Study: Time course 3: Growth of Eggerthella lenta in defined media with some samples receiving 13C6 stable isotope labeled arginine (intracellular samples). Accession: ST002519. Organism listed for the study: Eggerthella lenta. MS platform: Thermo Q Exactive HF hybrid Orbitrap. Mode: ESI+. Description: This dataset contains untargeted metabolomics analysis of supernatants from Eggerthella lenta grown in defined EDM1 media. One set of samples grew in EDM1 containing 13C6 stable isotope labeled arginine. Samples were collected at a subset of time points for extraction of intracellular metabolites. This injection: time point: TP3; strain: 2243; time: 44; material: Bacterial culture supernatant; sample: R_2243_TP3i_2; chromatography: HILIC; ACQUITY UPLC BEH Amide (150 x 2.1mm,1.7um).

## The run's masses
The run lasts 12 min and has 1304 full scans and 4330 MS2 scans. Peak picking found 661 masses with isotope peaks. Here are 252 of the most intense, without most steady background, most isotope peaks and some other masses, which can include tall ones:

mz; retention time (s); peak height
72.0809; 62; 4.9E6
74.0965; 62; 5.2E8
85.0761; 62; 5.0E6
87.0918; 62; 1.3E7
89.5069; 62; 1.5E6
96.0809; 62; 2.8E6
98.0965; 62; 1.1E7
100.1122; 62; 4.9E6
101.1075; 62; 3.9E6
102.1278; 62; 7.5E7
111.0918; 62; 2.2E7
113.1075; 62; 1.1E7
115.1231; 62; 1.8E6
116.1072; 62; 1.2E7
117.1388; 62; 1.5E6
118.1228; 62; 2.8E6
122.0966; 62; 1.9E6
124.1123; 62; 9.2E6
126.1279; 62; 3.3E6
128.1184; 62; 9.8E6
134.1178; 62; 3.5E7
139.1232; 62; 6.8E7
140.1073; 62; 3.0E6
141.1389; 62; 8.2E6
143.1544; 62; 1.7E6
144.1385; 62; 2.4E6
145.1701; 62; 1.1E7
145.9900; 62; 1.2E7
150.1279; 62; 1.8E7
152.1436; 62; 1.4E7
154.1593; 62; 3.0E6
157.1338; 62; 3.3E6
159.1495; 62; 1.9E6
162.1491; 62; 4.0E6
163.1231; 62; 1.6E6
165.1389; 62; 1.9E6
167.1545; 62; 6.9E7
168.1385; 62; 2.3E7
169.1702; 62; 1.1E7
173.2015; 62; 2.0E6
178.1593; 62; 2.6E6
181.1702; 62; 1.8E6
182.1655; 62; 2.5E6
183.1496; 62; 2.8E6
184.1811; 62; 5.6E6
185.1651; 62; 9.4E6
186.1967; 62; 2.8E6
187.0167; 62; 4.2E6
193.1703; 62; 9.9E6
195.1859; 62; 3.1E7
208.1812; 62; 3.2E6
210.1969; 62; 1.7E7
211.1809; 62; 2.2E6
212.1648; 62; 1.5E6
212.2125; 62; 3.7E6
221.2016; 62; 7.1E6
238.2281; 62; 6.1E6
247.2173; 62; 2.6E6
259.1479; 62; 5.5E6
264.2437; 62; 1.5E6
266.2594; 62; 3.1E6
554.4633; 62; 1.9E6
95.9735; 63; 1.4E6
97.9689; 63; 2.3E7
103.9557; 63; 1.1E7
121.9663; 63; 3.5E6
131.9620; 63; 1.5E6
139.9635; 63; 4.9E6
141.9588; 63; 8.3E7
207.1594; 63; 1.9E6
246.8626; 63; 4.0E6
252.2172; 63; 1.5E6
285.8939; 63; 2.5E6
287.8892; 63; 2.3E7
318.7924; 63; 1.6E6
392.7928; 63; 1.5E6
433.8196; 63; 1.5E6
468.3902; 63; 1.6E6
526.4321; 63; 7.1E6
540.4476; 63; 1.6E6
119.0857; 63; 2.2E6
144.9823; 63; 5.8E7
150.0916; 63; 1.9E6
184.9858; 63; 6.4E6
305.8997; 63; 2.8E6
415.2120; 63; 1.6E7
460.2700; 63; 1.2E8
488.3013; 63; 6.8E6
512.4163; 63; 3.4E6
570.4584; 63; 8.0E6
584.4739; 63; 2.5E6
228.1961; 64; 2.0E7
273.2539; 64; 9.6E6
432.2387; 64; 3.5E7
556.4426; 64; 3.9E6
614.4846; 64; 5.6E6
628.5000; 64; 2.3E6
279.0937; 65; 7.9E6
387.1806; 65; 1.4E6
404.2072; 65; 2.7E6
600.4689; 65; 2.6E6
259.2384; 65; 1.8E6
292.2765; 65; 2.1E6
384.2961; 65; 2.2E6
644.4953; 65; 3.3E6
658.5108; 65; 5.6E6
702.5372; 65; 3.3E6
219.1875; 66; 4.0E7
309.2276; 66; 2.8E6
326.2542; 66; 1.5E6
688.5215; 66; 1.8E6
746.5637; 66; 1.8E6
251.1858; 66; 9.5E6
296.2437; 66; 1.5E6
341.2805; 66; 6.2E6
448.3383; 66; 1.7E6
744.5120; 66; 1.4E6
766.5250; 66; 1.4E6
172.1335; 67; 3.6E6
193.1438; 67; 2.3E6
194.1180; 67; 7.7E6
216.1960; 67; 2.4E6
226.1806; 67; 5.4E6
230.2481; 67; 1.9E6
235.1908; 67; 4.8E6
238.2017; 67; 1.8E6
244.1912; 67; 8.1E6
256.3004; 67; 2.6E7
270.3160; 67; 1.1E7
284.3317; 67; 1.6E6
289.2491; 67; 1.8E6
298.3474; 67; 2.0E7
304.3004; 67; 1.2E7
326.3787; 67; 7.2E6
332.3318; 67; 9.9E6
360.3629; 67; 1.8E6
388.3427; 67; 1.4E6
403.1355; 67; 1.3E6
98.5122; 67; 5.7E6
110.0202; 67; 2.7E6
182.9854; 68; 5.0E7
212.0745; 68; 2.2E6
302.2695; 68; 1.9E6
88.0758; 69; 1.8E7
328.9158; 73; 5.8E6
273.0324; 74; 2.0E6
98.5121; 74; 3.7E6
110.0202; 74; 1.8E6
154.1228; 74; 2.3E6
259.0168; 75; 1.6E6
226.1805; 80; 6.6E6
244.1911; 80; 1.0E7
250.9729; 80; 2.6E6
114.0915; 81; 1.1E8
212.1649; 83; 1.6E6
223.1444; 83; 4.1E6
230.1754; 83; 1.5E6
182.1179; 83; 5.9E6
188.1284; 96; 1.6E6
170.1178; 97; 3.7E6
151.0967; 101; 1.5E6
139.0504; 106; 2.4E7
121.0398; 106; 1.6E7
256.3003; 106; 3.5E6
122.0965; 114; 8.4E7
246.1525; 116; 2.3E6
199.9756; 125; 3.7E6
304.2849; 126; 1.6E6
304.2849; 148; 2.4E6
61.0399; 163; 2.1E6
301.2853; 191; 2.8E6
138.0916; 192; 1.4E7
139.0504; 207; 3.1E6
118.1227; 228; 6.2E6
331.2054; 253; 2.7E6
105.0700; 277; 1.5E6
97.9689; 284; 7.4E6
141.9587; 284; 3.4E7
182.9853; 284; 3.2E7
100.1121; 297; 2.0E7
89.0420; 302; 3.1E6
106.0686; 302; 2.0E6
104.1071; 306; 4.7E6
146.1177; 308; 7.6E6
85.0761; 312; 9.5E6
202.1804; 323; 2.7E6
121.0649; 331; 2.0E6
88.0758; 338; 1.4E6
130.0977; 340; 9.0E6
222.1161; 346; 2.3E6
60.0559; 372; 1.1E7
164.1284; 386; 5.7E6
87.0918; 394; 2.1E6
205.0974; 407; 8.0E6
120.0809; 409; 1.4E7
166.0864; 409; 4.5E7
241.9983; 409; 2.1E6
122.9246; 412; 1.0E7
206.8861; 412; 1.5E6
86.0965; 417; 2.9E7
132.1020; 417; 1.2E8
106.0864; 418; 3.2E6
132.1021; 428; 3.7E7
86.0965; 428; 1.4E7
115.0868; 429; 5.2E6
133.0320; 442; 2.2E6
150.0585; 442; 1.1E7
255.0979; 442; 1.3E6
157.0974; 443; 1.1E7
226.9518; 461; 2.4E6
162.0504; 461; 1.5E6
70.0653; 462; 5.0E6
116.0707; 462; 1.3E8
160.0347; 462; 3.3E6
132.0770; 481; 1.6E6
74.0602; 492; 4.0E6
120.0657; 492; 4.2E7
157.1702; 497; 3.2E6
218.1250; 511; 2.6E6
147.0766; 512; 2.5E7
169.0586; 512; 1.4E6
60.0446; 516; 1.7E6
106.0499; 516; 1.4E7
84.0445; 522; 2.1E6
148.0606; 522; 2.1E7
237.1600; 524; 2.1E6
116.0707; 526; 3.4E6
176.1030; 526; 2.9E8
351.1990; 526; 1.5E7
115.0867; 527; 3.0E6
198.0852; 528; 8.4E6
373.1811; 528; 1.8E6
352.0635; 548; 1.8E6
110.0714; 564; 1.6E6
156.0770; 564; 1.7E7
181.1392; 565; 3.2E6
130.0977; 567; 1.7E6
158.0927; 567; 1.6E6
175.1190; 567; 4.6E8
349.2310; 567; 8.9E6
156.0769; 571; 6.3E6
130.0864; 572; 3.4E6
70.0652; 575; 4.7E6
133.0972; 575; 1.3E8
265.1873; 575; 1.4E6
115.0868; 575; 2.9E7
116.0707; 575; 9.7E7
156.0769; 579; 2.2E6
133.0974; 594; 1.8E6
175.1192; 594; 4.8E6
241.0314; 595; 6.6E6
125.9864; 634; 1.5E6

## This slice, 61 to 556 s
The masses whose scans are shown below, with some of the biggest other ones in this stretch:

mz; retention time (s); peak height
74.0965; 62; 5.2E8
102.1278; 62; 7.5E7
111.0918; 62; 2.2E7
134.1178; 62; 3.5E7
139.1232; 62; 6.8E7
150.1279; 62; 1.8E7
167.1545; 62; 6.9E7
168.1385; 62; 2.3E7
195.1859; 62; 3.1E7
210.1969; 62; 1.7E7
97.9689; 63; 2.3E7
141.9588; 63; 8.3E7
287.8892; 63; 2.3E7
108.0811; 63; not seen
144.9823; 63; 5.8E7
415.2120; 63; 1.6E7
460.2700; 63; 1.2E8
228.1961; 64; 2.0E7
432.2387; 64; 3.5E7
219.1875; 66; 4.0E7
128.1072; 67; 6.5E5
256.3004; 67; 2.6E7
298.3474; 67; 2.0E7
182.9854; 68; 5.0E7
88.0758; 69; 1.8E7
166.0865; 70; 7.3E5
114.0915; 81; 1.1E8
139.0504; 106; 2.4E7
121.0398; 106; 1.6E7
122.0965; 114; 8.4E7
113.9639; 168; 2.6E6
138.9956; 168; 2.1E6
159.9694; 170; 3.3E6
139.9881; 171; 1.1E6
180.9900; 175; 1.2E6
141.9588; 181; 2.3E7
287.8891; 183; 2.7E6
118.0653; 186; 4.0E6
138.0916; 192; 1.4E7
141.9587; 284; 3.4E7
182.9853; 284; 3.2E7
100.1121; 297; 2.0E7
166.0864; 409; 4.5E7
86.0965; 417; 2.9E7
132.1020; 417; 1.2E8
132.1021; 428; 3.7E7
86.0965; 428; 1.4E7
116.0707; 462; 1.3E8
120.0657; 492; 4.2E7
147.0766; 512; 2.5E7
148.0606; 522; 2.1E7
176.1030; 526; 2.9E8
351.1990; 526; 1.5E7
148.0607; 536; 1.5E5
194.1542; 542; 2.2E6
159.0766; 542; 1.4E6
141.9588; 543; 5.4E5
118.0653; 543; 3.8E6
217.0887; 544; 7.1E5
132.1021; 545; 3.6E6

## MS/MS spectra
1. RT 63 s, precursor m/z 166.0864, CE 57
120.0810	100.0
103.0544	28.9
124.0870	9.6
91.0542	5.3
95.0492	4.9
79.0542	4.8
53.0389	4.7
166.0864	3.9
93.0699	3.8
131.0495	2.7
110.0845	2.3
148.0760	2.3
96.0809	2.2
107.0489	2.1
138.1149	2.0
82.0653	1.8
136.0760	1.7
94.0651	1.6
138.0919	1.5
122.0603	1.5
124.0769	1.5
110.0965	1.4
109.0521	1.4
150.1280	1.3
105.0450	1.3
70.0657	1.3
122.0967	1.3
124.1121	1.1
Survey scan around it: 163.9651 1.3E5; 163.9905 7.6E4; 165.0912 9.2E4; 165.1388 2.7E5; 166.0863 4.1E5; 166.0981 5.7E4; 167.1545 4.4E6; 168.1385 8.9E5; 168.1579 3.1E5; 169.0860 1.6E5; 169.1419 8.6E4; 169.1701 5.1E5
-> C9H11NO2, seen as [M+H]+. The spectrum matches Phenylalanine, NC(Cc1ccccc1)C(=O)O (MSI level 2). (Organic acids and derivatives / Carboxylic acids and derivatives).
Peak assignments:
- 166.0864 precursor
- 120.0810 C8H10N+ phenylalanine immonium
- 107.0489 C7H7O+
- 103.0544 C8H7+
- 95.0492 C6H7O+
- 93.0699 C7H9+ from *Cc1ccccc1
- 91.0542 C7H7+ benzyl/tropylium
- 79.0542 C6H7+ from *c1ccccc1
- 53.0389 C4H5+

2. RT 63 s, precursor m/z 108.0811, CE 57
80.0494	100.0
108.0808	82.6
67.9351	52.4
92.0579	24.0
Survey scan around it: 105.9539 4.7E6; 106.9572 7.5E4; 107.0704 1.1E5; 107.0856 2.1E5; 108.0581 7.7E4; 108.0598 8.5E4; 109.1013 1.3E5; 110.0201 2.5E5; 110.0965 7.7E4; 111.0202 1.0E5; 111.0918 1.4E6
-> The ion is C7H10N+. (p = 0.96).
Peak assignments:
- 108.0808 precursor
- 80.0494 C5H6N+
Ranked candidates:
- Benzylamine, NCc1ccccc1 as [M+H]+ 0.13
- 1-ethylpyridin-1-ium, CC[n+]1ccccc1 as [M]+ 0.11
- other 0.76

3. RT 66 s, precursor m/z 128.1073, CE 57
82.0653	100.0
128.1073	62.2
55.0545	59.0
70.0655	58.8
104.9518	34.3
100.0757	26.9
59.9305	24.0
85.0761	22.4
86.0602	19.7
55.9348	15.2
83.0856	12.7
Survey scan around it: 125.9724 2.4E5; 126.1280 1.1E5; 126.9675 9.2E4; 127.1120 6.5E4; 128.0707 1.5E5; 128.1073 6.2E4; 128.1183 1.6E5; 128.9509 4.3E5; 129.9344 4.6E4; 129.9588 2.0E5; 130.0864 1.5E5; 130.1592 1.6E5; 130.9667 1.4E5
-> The ion is C7H14NO+. (p = 1.00).
Peak assignments:
- 128.1073 precursor
- 100.0757 C5H10NO+
- 86.0602 C4H8NO+
- 83.0856 C6H11+
- 82.0653 C5H8N+
- 70.0655 C4H8N+
- 55.0545 C4H7+

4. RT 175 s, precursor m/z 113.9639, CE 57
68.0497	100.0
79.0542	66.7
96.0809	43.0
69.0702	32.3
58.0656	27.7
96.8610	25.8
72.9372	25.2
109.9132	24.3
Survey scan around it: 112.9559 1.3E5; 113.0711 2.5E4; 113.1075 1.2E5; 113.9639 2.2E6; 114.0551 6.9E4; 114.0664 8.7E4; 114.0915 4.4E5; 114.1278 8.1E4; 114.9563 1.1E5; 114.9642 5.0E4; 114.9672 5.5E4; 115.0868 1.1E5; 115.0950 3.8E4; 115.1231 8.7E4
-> Likely iron adduct ion: FeC2H4NO+. A better scan would help confirm this. (p = 0.95)

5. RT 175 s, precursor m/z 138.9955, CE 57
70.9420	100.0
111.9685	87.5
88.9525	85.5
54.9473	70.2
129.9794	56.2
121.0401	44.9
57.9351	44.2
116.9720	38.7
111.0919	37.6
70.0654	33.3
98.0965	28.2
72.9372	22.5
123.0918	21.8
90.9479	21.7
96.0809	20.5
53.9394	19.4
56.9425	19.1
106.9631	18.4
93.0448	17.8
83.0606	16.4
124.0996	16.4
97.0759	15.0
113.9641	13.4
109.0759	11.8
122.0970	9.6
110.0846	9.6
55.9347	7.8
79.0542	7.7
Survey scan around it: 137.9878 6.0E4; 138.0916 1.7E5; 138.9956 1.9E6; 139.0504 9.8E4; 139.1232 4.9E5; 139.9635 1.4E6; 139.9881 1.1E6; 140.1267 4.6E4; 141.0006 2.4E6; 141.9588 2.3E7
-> Reads as inorganic or metal-containing ion. (p = 0.80)

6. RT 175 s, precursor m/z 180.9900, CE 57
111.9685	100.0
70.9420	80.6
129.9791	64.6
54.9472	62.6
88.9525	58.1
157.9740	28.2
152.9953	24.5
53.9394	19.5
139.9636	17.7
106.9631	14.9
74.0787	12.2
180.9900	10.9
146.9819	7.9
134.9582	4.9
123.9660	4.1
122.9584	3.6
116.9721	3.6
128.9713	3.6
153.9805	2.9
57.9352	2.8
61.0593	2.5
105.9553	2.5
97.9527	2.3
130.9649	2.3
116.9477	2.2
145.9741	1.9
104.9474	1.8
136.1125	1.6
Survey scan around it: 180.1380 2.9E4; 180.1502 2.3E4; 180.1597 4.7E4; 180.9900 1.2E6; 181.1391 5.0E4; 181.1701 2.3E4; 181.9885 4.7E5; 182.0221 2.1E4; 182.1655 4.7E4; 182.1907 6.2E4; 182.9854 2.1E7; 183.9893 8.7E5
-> Reads as inorganic or metal-containing ion. (p = 0.80)

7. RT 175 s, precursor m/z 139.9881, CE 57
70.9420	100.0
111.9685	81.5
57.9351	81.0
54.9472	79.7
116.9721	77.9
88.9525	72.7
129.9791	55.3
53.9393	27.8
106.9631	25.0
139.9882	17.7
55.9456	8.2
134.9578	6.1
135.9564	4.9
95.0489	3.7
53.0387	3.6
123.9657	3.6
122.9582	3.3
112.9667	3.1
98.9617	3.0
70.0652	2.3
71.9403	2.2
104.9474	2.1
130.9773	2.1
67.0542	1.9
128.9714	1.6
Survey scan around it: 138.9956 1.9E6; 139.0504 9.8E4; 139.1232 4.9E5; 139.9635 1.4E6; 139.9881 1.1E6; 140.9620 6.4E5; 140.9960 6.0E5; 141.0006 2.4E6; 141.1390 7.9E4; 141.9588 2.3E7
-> Reads as inorganic or metal-containing ion. (p = 0.80) The spectrum may be mixed.

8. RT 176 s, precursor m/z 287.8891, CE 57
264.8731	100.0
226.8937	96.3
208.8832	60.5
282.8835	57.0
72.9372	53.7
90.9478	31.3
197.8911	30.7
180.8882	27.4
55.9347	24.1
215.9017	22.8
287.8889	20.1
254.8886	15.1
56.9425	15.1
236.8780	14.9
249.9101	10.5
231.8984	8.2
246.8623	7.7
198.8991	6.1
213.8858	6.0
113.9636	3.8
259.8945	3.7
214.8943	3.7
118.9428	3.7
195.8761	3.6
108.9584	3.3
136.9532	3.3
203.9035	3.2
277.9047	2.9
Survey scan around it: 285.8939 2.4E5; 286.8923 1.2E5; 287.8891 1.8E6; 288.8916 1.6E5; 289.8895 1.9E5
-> Reads as inorganic or metal-containing ion. (p = 0.80)

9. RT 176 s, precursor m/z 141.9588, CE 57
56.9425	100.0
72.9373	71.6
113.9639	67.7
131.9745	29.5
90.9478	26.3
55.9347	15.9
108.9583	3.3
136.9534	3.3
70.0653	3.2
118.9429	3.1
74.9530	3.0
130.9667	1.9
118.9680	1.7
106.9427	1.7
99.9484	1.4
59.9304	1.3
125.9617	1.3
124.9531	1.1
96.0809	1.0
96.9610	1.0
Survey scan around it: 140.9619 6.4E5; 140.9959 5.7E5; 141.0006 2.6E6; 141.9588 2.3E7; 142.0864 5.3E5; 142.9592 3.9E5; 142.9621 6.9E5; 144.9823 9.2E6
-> Reads as inorganic or metal-containing ion. (p = 0.80)

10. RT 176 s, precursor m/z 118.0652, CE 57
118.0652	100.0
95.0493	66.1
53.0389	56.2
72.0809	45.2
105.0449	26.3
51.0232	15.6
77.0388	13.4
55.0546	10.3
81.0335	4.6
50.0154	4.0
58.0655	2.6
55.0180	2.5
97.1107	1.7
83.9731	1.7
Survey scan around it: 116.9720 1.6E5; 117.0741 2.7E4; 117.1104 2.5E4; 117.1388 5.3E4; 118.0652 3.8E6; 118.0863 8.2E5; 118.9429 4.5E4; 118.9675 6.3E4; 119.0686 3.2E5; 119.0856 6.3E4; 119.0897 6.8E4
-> The ion is C8H8N+.

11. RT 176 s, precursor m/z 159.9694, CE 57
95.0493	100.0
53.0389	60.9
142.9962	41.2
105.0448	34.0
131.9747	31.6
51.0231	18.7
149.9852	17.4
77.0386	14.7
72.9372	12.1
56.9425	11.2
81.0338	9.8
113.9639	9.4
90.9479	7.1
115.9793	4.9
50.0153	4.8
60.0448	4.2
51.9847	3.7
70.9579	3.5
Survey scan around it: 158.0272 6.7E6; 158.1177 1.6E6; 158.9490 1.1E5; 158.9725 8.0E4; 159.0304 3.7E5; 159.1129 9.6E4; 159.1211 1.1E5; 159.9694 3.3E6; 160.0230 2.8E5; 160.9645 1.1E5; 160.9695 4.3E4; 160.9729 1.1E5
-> Mass differences fit CO to 131.9747.

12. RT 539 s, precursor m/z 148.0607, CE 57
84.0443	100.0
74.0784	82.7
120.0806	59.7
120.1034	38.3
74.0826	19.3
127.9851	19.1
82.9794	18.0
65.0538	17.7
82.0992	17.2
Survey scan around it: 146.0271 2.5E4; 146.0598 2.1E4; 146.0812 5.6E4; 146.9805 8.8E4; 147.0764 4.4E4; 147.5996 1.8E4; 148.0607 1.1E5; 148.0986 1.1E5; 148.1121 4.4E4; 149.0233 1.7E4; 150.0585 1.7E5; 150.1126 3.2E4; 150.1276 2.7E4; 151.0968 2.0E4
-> [M+H]+ of C5H9NO4, probably glutamic acid, NC(CCC(=O)O)C(=O)O. Much of the strong signal is not assigned to this ion. The spectrum may be mixed.

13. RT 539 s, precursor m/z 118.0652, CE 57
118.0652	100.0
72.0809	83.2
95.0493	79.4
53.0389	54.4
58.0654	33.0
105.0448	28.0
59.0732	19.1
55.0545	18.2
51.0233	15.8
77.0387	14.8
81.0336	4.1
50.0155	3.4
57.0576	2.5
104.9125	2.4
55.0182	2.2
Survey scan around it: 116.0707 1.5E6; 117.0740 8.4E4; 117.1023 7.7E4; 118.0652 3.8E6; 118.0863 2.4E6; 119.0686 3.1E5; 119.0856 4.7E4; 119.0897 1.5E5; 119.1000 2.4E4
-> The ion is C8H8N+.

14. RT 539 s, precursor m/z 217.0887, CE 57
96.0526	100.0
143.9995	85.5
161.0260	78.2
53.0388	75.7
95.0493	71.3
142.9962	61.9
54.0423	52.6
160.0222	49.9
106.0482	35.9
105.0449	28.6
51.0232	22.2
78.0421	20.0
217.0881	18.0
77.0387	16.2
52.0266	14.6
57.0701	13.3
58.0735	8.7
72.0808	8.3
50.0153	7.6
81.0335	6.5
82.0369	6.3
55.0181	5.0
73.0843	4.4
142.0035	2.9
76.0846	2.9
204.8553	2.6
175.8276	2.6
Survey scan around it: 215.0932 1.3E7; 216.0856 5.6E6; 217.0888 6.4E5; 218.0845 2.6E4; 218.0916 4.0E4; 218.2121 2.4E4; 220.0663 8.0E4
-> Likely magnesium adduct ion: MgC4H16N3O4Na+. (p = 0.55)

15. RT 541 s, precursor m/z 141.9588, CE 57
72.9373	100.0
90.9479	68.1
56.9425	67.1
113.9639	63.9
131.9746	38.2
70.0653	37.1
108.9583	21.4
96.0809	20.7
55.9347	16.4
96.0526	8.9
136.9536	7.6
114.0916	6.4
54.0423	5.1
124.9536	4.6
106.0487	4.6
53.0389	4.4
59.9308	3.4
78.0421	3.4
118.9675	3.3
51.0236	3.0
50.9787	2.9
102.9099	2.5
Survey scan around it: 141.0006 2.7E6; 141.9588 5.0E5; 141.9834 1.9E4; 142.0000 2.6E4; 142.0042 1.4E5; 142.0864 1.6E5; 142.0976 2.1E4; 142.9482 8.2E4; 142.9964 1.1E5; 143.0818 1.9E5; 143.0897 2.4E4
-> Reads as inorganic or metal-containing ion. (p = 0.80)

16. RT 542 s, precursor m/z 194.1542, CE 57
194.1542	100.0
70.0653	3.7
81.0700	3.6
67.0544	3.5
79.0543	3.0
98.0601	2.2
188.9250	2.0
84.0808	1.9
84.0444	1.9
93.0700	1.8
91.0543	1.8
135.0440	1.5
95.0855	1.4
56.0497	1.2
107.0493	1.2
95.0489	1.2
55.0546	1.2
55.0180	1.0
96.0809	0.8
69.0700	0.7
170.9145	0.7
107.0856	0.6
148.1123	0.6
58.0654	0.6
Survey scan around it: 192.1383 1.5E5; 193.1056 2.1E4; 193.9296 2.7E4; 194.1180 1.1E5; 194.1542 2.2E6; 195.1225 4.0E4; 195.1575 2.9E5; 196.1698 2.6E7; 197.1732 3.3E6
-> Likely formula C12H19NO ([M+H]+, ion C12H20NO+). (p = 0.85).
Peak assignments:
- 194.1542 precursor
- 148.1123 C10H14N+
- 107.0856 C8H11+
- 107.0493 C7H7O+
- 98.0601 C5H8NO+
- 96.0809 C6H10N+
- 95.0855 C7H11+
- 95.0489 C6H7O+
- 93.0700 C7H9+
- 91.0543 C7H7+
- 84.0808 C5H10N+
- 84.0444 C4H6NO+
- 81.0700 C6H9+
- 79.0543 C6H7+
- 70.0653 C4H8N+
- 69.0700 C5H9+
- 67.0544 C5H7+
- 58.0654 C3H8N+
- 56.0497 C3H6N+
- 55.0546 C4H7+
- 55.0180 C3H3O+
Ranked candidates for C12H19NO [M+H]+:
- 1-azatricyclo[7.3.1.05,13]tridecan-2-one, O=C1CCC2CCCC3CCCN1C32 0.15
- 4-methyl-9-azatricyclo[7.3.0.03,5]dodecan-8-one, CC1C2CCC(=O)N3CCCC3CC12 0.06
- C=CCC1CCCC(=O)N2CCCC12 0.05
- other 0.74

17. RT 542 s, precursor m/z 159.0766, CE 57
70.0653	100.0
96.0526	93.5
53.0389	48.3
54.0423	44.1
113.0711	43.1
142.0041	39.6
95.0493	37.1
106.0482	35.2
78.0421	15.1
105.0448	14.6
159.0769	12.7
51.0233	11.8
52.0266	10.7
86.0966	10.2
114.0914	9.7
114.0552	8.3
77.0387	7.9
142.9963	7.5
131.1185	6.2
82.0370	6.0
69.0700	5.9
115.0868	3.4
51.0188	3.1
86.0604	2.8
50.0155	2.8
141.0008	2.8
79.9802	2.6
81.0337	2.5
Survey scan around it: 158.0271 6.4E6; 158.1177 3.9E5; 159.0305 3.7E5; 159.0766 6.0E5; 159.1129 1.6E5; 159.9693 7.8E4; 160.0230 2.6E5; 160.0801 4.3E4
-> The ion is C6H11N2O3+. A better scan would help confirm this. The spectrum may be mixed.

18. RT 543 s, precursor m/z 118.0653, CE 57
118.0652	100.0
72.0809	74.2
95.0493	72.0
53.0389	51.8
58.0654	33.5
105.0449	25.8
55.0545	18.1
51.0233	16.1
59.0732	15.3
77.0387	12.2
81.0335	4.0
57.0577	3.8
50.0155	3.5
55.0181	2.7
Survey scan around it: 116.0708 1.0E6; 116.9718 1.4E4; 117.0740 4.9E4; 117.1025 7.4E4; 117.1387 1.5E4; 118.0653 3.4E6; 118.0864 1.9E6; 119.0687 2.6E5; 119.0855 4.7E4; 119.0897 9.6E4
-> The ion is C8H8N+.

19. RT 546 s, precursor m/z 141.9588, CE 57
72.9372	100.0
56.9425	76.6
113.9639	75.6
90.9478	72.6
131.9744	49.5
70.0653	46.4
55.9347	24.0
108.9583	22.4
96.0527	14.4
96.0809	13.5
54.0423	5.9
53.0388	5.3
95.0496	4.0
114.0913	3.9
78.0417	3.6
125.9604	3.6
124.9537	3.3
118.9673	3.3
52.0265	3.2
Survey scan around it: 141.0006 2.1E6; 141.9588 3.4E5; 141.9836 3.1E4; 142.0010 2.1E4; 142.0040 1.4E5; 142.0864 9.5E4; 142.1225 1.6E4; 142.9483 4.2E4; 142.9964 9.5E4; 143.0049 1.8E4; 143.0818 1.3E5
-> Reads as inorganic or metal-containing ion. (p = 0.80)

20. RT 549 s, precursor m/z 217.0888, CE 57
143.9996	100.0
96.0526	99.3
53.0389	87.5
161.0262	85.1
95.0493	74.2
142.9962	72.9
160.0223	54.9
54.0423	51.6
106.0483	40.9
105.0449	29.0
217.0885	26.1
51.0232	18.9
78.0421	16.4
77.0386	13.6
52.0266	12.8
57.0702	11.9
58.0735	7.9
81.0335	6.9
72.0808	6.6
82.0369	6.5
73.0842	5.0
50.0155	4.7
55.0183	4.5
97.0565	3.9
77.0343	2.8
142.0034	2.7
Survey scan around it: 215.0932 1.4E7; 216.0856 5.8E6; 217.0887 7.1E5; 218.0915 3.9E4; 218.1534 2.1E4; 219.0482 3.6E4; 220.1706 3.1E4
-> Likely magnesium adduct ion: MgC4H16N3O4Na+. (p = 0.55)

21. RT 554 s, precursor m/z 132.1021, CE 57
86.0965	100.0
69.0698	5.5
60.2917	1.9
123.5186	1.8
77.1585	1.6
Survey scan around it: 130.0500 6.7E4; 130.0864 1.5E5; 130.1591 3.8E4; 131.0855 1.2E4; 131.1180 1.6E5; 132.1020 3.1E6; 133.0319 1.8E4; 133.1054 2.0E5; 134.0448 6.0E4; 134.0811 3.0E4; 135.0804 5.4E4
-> Tentatively Isoleucine, CCC(C)C(N)C(=O)O or a related isomer (C6H13NO2, [M+H]+). (p = 0.53). Likely class: Carboxylic acids and derivatives.
Peak assignments:
- 86.0965 C5H12N+
- 69.0698 C5H9+

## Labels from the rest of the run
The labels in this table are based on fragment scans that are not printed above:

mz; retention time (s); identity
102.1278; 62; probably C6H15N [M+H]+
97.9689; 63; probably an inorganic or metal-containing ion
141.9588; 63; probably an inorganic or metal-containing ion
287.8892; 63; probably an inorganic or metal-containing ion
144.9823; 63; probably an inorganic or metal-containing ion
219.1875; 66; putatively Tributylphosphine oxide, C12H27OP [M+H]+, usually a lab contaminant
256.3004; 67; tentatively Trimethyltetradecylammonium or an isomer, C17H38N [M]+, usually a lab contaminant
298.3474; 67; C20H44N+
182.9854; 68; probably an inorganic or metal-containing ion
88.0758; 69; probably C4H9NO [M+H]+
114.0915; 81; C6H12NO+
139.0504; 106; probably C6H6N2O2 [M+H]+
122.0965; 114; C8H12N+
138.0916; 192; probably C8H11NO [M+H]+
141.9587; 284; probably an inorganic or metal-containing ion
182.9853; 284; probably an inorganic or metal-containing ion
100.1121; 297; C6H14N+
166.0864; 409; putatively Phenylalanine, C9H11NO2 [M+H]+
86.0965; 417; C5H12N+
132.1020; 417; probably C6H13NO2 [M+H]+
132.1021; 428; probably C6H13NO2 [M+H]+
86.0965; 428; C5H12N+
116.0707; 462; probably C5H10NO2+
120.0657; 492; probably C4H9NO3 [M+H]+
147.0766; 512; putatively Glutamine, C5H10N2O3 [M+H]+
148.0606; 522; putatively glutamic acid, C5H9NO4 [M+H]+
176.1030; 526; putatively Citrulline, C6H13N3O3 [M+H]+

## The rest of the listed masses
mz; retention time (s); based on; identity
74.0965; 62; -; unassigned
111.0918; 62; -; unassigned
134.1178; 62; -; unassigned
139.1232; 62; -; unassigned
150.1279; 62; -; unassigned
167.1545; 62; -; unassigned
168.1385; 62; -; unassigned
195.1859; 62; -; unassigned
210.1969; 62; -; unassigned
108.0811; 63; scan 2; C7H10N+ (not in the survey scan, so doubtful)
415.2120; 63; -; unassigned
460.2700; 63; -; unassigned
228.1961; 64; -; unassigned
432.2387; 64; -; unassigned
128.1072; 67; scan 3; C7H14NO+, in a PEG-type series, so probably a contaminant
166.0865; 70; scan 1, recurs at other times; putatively Phenylalanine, C9H11NO2 [M+H]+ (perhaps background, or a peak's tail)
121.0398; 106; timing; probably [M+H-H2O]+ of the molecule that gives 139.0504 (C6H6N2O2)
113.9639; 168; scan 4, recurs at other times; probably an iron adduct ion (perhaps background, or a peak's tail)
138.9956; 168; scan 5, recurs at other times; probably an inorganic or metal-containing ion (perhaps background, or a peak's tail)
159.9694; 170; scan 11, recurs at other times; unassigned (perhaps background, or a peak's tail)
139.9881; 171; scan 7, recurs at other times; probably an inorganic or metal-containing ion (perhaps background, or a peak's tail)
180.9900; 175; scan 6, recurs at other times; probably an inorganic or metal-containing ion (perhaps background, or a peak's tail)
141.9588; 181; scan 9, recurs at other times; probably an inorganic or metal-containing ion (perhaps background, or a peak's tail)
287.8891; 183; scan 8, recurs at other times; probably an inorganic or metal-containing ion (perhaps background, or a peak's tail)
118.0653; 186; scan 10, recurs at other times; probably C8H8N+ (perhaps background, or a peak's tail)
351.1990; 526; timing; probably [2M+H]+ of the molecule that gives 176.1030 (putatively Citrulline)
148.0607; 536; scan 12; likely glutamic acid, C5H9NO4 [M+H]+ (the spectrum may be mixed)
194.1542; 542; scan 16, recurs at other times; probably C12H19NO [M+H]+ (perhaps background, or a peak's tail)
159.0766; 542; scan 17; probably C6H11N2O3+ (the spectrum may be mixed)
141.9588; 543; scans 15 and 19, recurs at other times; probably an inorganic or metal-containing ion (perhaps background, or a peak's tail)
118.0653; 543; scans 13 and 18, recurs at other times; probably C8H8N+ (perhaps background, or a peak's tail)
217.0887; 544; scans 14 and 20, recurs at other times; probably a magnesium adduct ion (perhaps background, or a peak's tail)
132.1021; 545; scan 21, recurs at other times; tentatively Isoleucine or an isomer, C6H13NO2 [M+H]+ (perhaps background, or a peak's tail)

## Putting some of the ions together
- At 106 s, 2 masses probably come from one molecule, C6H6N2O2: 139.0504 [M+H]+ and 121.0398 [M+H-H2O]+.
- At 526 s, 2 masses probably come from one molecule, putatively Citrulline (C6H13N3O3): 176.1030 [M+H]+ and 351.1990 [2M+H]+.